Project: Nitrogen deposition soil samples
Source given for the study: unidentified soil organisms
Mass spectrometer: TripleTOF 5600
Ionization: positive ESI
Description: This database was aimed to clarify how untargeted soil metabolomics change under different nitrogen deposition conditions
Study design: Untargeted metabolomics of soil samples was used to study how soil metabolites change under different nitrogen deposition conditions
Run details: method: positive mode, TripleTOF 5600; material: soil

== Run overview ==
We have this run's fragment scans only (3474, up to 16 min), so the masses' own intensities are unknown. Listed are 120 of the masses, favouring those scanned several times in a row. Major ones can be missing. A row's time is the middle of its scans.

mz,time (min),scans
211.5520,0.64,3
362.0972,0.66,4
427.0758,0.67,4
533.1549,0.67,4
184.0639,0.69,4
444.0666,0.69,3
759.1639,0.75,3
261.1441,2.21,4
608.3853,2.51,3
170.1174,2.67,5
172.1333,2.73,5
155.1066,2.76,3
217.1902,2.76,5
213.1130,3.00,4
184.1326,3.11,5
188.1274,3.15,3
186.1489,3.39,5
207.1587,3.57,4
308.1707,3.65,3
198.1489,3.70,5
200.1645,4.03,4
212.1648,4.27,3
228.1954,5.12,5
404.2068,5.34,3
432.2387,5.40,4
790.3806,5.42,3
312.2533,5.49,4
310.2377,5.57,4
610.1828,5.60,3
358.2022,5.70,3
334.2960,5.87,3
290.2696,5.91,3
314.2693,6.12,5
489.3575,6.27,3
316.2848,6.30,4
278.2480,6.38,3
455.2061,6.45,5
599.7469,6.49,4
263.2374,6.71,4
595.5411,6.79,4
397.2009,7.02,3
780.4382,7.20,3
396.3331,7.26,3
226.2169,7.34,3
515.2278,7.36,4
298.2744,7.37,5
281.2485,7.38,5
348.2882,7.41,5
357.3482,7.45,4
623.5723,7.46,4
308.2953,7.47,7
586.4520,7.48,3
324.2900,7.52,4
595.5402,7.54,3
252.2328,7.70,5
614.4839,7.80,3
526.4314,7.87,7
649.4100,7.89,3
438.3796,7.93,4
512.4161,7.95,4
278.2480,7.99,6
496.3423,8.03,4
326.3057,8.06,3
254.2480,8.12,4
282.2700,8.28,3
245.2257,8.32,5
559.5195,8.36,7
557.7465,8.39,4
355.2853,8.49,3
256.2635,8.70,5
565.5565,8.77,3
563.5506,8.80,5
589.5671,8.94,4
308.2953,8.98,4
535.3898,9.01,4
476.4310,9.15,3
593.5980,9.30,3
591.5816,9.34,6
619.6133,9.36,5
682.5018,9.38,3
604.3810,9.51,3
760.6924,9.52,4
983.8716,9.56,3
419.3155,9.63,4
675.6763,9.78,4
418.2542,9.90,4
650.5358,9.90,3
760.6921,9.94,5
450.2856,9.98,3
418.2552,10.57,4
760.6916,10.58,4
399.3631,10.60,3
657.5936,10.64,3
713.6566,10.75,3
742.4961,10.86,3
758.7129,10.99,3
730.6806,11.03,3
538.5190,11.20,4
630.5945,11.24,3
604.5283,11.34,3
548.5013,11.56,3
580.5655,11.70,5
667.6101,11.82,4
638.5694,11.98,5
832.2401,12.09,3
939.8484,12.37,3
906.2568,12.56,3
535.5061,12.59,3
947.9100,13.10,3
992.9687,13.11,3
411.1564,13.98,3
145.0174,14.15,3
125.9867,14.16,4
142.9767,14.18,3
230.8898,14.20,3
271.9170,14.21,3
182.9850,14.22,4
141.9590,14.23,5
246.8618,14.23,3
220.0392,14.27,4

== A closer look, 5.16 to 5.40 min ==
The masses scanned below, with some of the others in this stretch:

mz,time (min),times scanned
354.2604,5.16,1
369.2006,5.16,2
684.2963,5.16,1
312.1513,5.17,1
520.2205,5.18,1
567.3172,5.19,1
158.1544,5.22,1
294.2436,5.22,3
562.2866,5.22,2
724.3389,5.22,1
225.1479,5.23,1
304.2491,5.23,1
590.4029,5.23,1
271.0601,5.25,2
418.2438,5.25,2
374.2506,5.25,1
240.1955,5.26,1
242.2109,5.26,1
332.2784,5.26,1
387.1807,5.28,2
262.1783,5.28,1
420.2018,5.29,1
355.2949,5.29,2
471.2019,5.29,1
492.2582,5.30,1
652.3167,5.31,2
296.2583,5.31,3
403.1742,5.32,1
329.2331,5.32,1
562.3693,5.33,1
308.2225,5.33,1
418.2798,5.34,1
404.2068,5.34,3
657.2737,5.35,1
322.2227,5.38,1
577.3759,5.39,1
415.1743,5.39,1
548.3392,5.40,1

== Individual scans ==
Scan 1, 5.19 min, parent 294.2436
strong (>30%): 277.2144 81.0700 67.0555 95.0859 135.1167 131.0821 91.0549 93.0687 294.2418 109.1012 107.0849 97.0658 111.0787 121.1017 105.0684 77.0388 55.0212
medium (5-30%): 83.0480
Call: The ion is C18H32NO2+. Estimated probability 0.99.
Peak assignments: m/z 67.0555 C5H7+; m/z 77.0388 C6H5+; m/z 81.0700 C6H9+; m/z 83.0480 C5H7O+; m/z 91.0549 C7H7+; m/z 93.0687 C7H9+; m/z 95.0859 C7H11+; m/z 97.0658 C6H9O+; m/z 107.0849 C8H11+; m/z 109.1012 C8H13+; m/z 121.1017 C9H13+; m/z 135.1167 C10H15+; m/z 277.2144 C18H29O2+ (NH3 lost); m/z 294.2418 C18H32NO2+ (precursor)

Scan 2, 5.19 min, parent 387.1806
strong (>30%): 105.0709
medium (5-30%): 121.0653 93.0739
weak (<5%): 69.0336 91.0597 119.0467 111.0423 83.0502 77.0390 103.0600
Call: C22H27O6+; most likely C22H26O6 as [M+H]+. No structure assigned. Estimated probability 0.91.
Ranked candidates for C22H26O6 [M+H]+: Cc1ccc(C2OC3COC(c4ccc(C)cc4)OC3C(C(O)CO)O2)cc1 51%; Cc1ccc(C2OCC(C3OC(c4ccc(C)cc4)OC3C(O)CO)O2)cc1 5%; Cc1ccc(C2OCC(C(O)C(O)C3COC(c4ccc(C)cc4)O3)O2)cc1 4%; not listed 40%
Peak assignments: m/z 105.0709 C8H9+; m/z 121.0653 C8H9O+

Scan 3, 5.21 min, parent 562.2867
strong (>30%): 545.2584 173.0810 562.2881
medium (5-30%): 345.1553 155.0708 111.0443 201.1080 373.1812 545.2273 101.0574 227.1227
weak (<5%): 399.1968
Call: Ion formula probably C26H44NO12+. Estimated probability 0.69.
Peak assignments: m/z 111.0443 C6H7O2+; m/z 155.0708 C8H11O3+; m/z 173.0810 C8H13O4+; m/z 345.1553 C16H25O8+; m/z 545.2584 C26H41O12+ (NH3 lost); m/z 562.2881 C26H44NO12+ (precursor)

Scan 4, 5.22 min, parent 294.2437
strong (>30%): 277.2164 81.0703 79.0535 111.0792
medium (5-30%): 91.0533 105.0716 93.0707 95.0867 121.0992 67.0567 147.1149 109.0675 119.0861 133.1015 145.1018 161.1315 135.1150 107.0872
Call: The ion is C18H32NO2+. Estimated probability 0.95.
Peak assignments: m/z 79.0535 C6H7+; m/z 81.0703 C6H9+; m/z 91.0533 C7H7+; m/z 93.0707 C7H9+; m/z 95.0867 C7H11+; m/z 111.0792 C7H11O+; m/z 119.0861 C9H11+; m/z 133.1015 C10H13+; m/z 145.1018 C11H13+; m/z 161.1315 C12H17+; m/z 277.2164 C18H29O2+ (NH3 lost)

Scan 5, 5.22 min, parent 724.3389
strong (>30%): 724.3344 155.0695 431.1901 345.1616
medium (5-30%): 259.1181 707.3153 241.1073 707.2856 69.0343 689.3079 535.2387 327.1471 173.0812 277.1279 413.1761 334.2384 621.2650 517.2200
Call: The ion is C32H54NO17+. Estimated probability 0.98. Likely class: Carboxylic acids and derivatives.
Peak assignments: m/z 69.0343 C4H5O+; m/z 155.0695 C8H11O3+; m/z 173.0812 C8H13O4+; m/z 241.1073 C12H17O5+; m/z 259.1181 C12H19O6+; m/z 277.1279 C12H21O7+; m/z 327.1471 C19H21NO4+•; m/z 334.2384 C20H32NO3+; m/z 345.1616 C27H21+; m/z 431.1901 C20H31O10+; m/z 535.2387 C24H39O13+; m/z 621.2650 C27H43NO15+•; m/z 707.3153 C32H51O17+ (NH3 lost); m/z 724.3344 C32H54NO17+ (precursor)

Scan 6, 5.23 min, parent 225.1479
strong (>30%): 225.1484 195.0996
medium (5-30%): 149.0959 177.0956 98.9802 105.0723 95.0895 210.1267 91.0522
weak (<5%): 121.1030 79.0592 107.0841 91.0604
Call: The ion is C13H21O3+. This scan alone may not settle the call.

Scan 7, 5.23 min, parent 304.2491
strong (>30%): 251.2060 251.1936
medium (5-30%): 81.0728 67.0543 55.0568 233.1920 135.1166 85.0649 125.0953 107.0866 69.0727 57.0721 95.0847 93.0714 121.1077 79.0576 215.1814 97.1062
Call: The ion is C16H34NO4+. This ion alone may not settle the call. Some main peaks are unassigned, so the spectrum may be mixed.

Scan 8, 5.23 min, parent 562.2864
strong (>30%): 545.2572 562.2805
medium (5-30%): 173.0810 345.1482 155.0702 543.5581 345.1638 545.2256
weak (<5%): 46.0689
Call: Ion formula probably C26H44NO12+. Estimated probability 0.69.
Peak assignments: m/z 155.0702 C8H11O3+; m/z 173.0810 C8H13O4+; m/z 545.2572 C26H41O12+ (NH3 lost); m/z 562.2805 C26H44NO12+ (precursor)

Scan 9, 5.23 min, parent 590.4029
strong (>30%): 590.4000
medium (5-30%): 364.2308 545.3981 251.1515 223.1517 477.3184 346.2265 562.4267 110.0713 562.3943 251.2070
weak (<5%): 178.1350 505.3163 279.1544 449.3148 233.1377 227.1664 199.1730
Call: C30H52N7O5+; most likely C30H51N7O5 as [M+H]+. No structure assigned. This scan alone may not settle the call. Estimated probability 0.72.
Peak assignments: m/z 110.0713 C5H8N3+; m/z 223.1517 C6H19N6O3+; m/z 227.1664 C16H21N+•; m/z 233.1377 C11H21O5+; m/z 251.2070 C10H27N4O3+; m/z 346.2265 C18H28N5O2+; m/z 364.2308 C13H30N7O5+; m/z 477.3184 C24H41N6O4+; m/z 590.4000 C30H52N7O5+ (precursor)

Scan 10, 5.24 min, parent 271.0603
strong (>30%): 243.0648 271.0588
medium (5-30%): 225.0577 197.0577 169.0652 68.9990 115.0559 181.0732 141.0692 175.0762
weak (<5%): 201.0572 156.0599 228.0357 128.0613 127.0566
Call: The ion is C15H11O5+. Estimated probability 0.99.
Peak assignments: m/z 141.0692 C11H9+; m/z 169.0652 C12H9O+; m/z 243.0648 C14H11O4+ (CO lost); m/z 271.0588 C15H11O5+ (precursor)

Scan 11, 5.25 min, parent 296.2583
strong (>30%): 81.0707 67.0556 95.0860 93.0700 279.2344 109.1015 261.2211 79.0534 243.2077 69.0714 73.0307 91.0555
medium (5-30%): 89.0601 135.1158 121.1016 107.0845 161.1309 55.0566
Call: The ion is C18H34NO2+. Estimated probability 0.98.
Peak assignments: m/z 79.0534 C6H7+; m/z 81.0707 C6H9+; m/z 91.0555 C7H7+; m/z 93.0700 C7H9+; m/z 95.0860 C7H11+; m/z 107.0845 C8H11+; m/z 109.1015 C8H13+; m/z 121.1016 C9H13+; m/z 135.1158 C10H15+; m/z 261.2211 C18H29O+ (H2O + NH3 lost)

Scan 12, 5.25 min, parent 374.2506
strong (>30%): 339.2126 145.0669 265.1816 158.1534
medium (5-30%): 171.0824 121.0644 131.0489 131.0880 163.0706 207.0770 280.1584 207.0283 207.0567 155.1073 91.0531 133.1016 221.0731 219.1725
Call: C23H36NOS+; most likely C23H35NOS as [M+H]+. No structure assigned. Estimated probability 0.89.
Ranked candidates for C23H35NOS [M+H]+: Curacin A, C=CCC(CCC(C)=CC=CCCC=CC1CSC(C2CC2C)=N1)OC 47%; C=CCCC1=NC(C=CCCC=CC=C(C)CCC(CC=C)OC)CS1 9%; not listed 44%
Peak assignments: m/z 91.0531 C7H7+; m/z 121.0644 C8H9O+; m/z 131.0489 C9H7O+; m/z 131.0880 C7H15S+; m/z 133.1016 C10H13+; m/z 145.0669 C7H13OS+; m/z 158.1534 C9H20NO+; m/z 339.2126 C23H31S+ (H2O + NH3 lost)

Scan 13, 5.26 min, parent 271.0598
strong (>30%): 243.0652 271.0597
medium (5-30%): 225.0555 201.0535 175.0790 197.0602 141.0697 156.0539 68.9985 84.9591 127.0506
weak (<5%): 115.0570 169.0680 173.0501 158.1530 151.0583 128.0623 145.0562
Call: The ion is C15H11O5+. Estimated probability 0.94.
Peak assignments: m/z 141.0697 C11H9+; m/z 197.0602 C13H9O2+ (C2H2O3 lost); m/z 201.0535 C12H9O3+ (C3H2O2 lost); m/z 225.0555 C14H9O3+ (CH2O2 lost); m/z 243.0652 C14H11O4+ (CO lost); m/z 271.0597 C15H11O5+ (precursor)

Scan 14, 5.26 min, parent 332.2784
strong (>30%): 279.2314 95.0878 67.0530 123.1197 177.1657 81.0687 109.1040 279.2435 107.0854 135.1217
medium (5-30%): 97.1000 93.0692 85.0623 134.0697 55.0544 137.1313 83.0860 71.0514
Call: Ion formula probably C18H38NO4+. This scan alone may not settle the call.

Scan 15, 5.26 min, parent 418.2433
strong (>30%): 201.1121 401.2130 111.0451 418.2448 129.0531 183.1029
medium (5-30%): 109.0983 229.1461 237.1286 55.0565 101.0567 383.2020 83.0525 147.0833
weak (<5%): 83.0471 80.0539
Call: Ion formula probably C20H36NO8+. This scan alone may not settle the call. Estimated probability 0.87.
Peak assignments: m/z 111.0451 C6H7O2+; m/z 183.1029 C10H15O3+; m/z 201.1121 C10H17O4+; m/z 229.1461 C15H19NO+•; m/z 418.2448 C20H36NO8+ (precursor)

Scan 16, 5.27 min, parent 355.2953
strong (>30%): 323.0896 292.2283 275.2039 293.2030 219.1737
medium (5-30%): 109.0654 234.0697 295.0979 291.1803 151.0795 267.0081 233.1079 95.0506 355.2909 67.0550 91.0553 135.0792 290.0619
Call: By mass alone: 109.0654 C7H9O+, 91.0553 C7H7+, 67.0550 C5H7+.

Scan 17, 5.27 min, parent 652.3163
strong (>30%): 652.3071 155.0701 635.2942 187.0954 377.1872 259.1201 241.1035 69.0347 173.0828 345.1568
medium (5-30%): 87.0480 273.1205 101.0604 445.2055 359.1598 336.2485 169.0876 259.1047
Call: By mass alone: 101.0604 C5H9O2+, 69.0347 C4H5O+.

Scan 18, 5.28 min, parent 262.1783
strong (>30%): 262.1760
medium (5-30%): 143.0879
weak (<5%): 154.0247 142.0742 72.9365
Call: The ion is C14H25NNaO2+. This ion alone may not settle the call.

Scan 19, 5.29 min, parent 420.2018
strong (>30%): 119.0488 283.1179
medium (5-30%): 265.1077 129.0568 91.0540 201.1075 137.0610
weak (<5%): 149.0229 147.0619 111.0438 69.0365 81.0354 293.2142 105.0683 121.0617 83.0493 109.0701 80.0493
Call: C22H30NO7+; most likely C22H26O7 as [M+NH4]+. No structure assigned. Estimated probability 0.88.
Peak assignments: m/z 91.0540 C7H7+; m/z 119.0488 C8H7O+; m/z 137.0610 C8H9O2+; m/z 149.0229 C8H5O3+; m/z 265.1077 C14H17O5+; m/z 283.1179 C14H19O6+

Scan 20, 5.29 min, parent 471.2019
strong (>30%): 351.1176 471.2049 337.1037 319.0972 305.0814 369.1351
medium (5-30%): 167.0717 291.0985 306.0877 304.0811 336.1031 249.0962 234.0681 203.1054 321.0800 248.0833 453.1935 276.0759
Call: Precursor loses H2O to 453.1935.

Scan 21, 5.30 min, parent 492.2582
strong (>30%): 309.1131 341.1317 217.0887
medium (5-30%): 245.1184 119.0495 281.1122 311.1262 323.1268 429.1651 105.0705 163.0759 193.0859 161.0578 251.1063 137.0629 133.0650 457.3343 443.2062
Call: Ion formula probably C26H38NO8+. Estimated probability 0.59.
Peak assignments: m/z 105.0705 C8H9+; m/z 119.0495 C8H7O+; m/z 133.0650 C9H9O+; m/z 163.0759 C10H11O2+; m/z 193.0859 C11H13O3+; m/z 217.0887 C16H11N+•; m/z 245.1184 C15H17O3+; m/z 251.1063 C17H15O2+; m/z 443.2062 C25H31O7+

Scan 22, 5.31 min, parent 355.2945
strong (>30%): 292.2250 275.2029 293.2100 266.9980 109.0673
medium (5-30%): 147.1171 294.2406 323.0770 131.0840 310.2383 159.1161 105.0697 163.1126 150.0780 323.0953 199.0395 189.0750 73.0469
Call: Precursor loses C2H7N to 310.2383. By mass alone: 147.1171 C11H15+, 105.0697 C8H9+.

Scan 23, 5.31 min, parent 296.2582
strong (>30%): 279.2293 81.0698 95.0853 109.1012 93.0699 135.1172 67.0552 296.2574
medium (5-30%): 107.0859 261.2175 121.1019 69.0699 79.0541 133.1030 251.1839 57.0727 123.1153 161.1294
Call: The ion is C18H34NO2+. Estimated probability 1.00.
Peak assignments: m/z 67.0552 C5H7+; m/z 69.0699 C5H9+; m/z 79.0541 C6H7+; m/z 81.0698 C6H9+; m/z 93.0699 C7H9+; m/z 95.0853 C7H11+; m/z 107.0859 C8H11+; m/z 109.1012 C8H13+; m/z 121.1019 C9H13+; m/z 135.1172 C10H15+; m/z 296.2574 C18H34NO2+ (precursor)

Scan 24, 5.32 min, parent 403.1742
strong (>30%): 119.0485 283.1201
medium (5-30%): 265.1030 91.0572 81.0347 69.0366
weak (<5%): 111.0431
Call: Comes out with scan 19, and together they fit one molecule, C22H26O7, as [M+NH4]+ there and [M+H]+ here. That would make the ion C22H27O7+.
Peak assignments: m/z 81.0347 C5H5O+; m/z 111.0431 C6H7O2+; m/z 119.0485 C8H7O+

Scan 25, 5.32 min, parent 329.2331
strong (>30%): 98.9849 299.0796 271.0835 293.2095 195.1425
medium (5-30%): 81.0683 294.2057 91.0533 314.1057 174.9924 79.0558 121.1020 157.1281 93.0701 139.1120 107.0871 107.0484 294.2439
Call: Ion formula probably C18H33O5+. Some main peaks are unassigned, so the spectrum may be mixed.

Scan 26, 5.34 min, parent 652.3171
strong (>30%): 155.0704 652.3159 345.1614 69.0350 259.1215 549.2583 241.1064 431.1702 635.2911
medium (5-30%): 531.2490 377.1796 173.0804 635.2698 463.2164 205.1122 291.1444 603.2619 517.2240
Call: Ion formula probably C29H50NO15+. Estimated probability 0.78. Likely class: Carboxylic acids and derivatives.
Peak assignments: m/z 155.0704 C8H11O3+; m/z 173.0804 C8H13O4+; m/z 241.1064 C12H17O5+; m/z 259.1215 C15H17NO3+•; m/z 291.1444 C13H23O7+; m/z 345.1614 C27H21+; m/z 377.1796 C17H29O9+; m/z 463.2164 C21H35O11+; m/z 517.2240 C24H37O12+; m/z 603.2619 C28H43O14+; m/z 635.2911 C29H47O15+ (NH3 lost); m/z 652.3159 C29H50NO15+ (precursor)

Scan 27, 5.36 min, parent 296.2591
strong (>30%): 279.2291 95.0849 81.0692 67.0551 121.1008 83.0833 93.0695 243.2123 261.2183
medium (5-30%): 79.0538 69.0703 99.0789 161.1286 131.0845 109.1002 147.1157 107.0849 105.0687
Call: The ion is C18H34NO2+. Estimated probability 0.99.
Peak assignments: m/z 67.0551 C5H7+; m/z 69.0703 C5H9+; m/z 79.0538 C6H7+; m/z 81.0692 C6H9+; m/z 93.0695 C7H9+; m/z 95.0849 C7H11+; m/z 105.0687 C8H9+; m/z 107.0849 C8H11+; m/z 109.1002 C8H13+; m/z 121.1008 C9H13+; m/z 131.0845 C10H11+; m/z 147.1157 C11H15+; m/z 243.2123 C18H27+ (2 H2O + NH3 lost)

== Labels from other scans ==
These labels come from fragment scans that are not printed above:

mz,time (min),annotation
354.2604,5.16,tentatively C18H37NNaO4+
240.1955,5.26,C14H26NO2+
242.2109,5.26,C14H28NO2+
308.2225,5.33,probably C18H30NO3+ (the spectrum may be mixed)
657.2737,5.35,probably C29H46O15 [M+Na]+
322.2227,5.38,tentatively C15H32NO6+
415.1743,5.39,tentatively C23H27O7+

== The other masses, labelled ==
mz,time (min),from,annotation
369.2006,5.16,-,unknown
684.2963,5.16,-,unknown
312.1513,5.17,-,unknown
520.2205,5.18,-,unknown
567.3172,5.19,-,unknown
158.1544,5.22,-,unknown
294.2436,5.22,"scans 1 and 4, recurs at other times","C18H32NO2+ (perhaps background, or a peak's tail)"
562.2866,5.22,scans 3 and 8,tentatively C26H44NO12+
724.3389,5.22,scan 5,C32H54NO17+
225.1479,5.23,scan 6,probably C13H21O3+
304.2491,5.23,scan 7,probably C16H34NO4+ (the spectrum may be mixed)
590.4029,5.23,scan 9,probably C30H51N7O5 [M+H]+
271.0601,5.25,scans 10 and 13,C15H11O5+
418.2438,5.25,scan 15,tentatively C20H36NO8+
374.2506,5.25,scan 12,probably C23H35NOS [M+H]+
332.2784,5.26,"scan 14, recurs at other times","tentatively C18H38NO4+ (perhaps background, or a peak's tail)"
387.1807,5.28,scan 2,probably C22H26O6 [M+H]+
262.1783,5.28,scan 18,probably C14H25NNaO2+
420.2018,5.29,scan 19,probably C22H26O7 [M+NH4]+
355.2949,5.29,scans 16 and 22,unknown
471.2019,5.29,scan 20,unknown
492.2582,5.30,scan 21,tentatively C26H38NO8+
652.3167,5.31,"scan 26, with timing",probably [M+NH4]+ of the molecule that gives 657.2737 (C29H46O15)
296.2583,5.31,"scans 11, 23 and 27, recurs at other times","C18H34NO2+ (perhaps background, or a peak's tail)"
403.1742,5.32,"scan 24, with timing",probably [M+H]+ of the molecule that gives 420.2018 (C22H26O7)
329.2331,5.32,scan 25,tentatively C18H33O5+ (the spectrum may be mixed)
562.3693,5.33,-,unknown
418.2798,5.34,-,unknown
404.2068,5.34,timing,probably [M+NH4]+ of the molecule that gives 387.1807 (C22H26O6)
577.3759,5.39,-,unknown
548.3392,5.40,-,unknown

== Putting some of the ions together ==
- At 5.28 min, 2 masses probably come from one molecule, C22H26O6: 387.1807 [M+H]+ and 404.2068 [M+NH4]+.
- At 5.29 min, 2 masses probably come from one molecule, C22H26O7: 420.2018 [M+NH4]+ and 403.1742 [M+H]+.
- At 5.35 min, 2 masses probably come from one molecule, C29H46O15: 657.2737 [M+Na]+ and 652.3167 [M+NH4]+.